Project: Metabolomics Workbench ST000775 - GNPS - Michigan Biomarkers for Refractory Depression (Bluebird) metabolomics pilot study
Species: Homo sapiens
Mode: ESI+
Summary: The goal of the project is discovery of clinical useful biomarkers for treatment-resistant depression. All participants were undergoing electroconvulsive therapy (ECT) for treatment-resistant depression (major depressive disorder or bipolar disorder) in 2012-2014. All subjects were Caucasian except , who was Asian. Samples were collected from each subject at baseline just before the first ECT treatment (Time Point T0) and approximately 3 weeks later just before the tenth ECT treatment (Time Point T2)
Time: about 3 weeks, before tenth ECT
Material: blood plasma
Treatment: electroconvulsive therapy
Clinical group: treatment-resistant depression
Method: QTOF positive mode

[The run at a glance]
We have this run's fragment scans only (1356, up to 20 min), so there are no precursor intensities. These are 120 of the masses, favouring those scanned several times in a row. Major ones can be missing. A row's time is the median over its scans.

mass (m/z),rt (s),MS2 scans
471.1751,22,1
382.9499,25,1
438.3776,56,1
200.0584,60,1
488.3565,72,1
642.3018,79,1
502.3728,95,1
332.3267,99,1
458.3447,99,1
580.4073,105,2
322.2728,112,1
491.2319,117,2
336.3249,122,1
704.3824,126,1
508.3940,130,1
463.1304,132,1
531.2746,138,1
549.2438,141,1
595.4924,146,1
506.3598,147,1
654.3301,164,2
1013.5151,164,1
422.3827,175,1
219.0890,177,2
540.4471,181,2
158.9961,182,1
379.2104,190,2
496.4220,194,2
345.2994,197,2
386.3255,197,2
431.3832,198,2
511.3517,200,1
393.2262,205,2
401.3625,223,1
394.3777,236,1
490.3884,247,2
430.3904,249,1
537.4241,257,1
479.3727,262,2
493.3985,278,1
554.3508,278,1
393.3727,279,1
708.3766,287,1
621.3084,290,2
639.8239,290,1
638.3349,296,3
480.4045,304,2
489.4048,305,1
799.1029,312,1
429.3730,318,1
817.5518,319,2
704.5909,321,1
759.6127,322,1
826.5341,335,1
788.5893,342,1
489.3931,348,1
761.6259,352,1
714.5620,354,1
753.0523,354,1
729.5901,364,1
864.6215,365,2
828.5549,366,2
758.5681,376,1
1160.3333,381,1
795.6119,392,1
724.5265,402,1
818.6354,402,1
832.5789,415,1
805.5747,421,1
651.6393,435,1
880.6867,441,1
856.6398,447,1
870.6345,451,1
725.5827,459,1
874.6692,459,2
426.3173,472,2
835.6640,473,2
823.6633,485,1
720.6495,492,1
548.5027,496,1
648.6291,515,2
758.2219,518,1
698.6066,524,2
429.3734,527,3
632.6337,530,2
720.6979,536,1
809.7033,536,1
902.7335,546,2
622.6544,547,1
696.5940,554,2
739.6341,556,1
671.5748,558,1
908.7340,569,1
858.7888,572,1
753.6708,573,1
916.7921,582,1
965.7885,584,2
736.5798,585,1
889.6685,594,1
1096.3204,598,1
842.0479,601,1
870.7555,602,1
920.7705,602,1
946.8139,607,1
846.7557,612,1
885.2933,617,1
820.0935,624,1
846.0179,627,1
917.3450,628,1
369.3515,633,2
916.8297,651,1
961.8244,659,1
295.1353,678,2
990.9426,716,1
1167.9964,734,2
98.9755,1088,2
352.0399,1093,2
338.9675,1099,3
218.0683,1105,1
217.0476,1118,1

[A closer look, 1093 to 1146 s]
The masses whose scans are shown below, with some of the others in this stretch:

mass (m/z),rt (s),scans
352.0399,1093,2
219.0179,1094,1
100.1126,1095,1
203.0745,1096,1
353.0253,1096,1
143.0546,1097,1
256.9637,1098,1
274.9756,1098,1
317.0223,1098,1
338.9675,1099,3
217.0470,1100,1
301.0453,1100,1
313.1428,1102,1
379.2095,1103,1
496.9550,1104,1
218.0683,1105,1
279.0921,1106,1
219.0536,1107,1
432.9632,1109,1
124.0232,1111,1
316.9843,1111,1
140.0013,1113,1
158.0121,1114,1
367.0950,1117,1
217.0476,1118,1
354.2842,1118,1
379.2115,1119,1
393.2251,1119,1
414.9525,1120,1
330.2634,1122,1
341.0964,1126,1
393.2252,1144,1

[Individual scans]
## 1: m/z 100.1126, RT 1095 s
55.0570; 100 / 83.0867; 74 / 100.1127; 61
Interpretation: Losses from the precursor: NH3 to 83.0867. Ion formula C6H14N+; adduct and structure open.

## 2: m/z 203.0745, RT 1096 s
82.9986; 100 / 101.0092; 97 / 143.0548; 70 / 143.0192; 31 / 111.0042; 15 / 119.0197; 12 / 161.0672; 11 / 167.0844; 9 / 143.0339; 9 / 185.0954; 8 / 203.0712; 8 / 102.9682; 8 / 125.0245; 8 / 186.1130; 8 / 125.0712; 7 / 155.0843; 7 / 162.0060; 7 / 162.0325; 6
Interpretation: Losses from the precursor: C2H4O2 to 143.0548.

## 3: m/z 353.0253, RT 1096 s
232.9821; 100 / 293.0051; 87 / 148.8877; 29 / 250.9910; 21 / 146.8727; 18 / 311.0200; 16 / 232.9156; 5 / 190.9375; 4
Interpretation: Losses from the precursor: C2H4O2 to 293.0051. Candidate ion formulas, none certain: C10H11N4NaO7P+ 0.26.

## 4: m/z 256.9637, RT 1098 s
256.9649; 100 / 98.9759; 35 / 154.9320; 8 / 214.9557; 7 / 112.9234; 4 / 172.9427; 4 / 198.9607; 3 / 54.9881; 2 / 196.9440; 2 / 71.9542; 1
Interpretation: Reads as inorganic or metal-containing ion. Estimated probability 0.80.

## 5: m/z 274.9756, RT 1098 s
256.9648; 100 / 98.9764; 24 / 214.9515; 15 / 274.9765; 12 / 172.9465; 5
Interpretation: Reads as inorganic or metal-containing ion. Estimated probability 0.80.

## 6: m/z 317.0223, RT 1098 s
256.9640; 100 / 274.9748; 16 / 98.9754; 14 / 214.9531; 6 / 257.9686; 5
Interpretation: Reads as inorganic or metal-containing ion. Estimated probability 0.80.

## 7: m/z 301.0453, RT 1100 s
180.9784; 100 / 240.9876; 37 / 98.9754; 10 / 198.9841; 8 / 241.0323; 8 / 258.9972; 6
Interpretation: Reads as inorganic or metal-containing ion. Estimated probability 0.80.

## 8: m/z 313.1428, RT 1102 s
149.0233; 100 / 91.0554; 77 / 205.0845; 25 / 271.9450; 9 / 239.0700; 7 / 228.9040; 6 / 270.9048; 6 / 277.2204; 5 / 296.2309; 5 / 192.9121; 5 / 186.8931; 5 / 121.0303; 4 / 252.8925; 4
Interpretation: Best ion formula, uncertain: C19H21O4+. The call may need more than this one scan. Estimated probability 0.66.
Ranked candidates for C19H20O4 [M+H]+: Benzyl butyl phthalate, CCCCOC(=O)c1ccccc1C(=O)OCc1ccccc1: 0.55 | none of these: 0.45

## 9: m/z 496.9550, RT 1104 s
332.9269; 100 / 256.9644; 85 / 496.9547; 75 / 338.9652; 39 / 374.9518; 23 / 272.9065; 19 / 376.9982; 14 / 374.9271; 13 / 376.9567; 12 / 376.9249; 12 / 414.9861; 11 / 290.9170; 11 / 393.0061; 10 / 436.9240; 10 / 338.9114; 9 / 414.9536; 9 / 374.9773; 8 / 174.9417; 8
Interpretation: Reads as inorganic or metal-containing ion. A better scan would help confirm this. Estimated probability 0.77.

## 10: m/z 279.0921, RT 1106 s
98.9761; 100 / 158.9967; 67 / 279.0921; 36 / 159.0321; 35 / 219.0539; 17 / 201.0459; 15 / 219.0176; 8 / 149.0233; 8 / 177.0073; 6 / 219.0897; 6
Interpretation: Reads as metal adduct ion. Estimated probability 0.56.

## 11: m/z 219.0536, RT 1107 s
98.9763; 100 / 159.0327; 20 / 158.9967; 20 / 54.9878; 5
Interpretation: Reads as metal adduct ion. Estimated probability 0.60.

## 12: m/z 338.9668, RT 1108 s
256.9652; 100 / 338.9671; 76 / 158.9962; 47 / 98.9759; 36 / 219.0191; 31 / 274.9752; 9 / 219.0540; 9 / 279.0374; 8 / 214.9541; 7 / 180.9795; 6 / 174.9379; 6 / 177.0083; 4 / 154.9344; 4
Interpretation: Reads as inorganic or metal-containing ion. Estimated probability 0.80.

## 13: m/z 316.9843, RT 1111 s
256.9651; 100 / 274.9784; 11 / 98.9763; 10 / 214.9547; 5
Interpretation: Reads as inorganic or metal-containing ion. Estimated probability 0.80.

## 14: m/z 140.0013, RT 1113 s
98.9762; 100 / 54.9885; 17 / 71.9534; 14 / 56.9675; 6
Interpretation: Reads as inorganic or metal-containing ion. Estimated probability 0.80.

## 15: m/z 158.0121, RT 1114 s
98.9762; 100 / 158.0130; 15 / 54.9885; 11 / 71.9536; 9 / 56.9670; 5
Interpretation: Reads as inorganic or metal-containing ion. Estimated probability 0.80.

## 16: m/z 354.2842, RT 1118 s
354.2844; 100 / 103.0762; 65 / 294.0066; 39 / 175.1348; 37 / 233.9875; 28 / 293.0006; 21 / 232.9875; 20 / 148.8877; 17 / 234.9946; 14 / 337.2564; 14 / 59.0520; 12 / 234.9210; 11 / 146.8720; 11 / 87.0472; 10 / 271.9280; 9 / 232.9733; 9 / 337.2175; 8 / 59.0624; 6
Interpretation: Best ion formula, uncertain: C17H40NO6+.

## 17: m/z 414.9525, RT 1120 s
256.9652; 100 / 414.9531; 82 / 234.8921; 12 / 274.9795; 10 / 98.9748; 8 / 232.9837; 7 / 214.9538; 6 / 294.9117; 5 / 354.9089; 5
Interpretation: Reads as inorganic or metal-containing ion. Estimated probability 0.80.

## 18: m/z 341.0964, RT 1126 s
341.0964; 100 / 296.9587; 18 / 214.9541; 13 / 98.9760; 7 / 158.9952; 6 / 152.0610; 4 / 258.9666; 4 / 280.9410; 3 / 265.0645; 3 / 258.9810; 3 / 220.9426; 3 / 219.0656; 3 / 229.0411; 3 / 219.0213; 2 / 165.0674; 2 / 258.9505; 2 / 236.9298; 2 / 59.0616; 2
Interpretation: Fragments with one fitting formula: 59.0616 C2H7N2+.

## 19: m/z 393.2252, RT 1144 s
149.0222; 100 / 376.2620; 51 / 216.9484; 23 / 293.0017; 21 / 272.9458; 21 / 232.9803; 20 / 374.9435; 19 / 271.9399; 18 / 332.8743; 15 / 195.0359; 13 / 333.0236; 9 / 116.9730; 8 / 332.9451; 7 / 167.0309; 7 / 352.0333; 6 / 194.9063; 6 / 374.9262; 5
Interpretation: Likely formula C22H32O6 ([M+H]+, ion C22H33O6+).

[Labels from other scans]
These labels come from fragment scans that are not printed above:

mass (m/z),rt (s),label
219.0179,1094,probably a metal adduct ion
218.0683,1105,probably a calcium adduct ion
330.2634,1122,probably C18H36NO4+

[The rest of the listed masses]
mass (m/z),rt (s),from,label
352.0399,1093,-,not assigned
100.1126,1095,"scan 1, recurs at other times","probably C6H14N+ (perhaps background, or a peak's tail)"
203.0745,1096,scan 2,not assigned
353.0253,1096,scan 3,not assigned
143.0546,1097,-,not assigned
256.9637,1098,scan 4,probably an inorganic or metal-containing ion
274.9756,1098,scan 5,probably an inorganic or metal-containing ion
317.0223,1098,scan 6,probably an inorganic or metal-containing ion
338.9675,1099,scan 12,probably an inorganic or metal-containing ion
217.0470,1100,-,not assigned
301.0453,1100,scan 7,probably an inorganic or metal-containing ion
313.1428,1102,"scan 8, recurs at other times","tentatively C19H21O4+ (perhaps background, or a peak's tail)"
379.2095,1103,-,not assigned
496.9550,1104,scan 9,probably an inorganic or metal-containing ion
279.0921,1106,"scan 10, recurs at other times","probably a metal adduct ion (perhaps background, or a peak's tail)"
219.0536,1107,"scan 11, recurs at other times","probably a metal adduct ion (perhaps background, or a peak's tail)"
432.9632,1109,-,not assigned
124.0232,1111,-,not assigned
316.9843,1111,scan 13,probably an inorganic or metal-containing ion
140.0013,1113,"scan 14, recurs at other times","probably an inorganic or metal-containing ion (perhaps background, or a peak's tail)"
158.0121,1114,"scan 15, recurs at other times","probably an inorganic or metal-containing ion (perhaps background, or a peak's tail)"
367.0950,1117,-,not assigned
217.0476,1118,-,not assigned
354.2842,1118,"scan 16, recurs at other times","tentatively C17H40NO6+ (perhaps background, or a peak's tail)"
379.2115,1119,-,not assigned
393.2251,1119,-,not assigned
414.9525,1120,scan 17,probably an inorganic or metal-containing ion
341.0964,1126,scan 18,not assigned
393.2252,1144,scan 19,probably C22H32O6 [M+H]+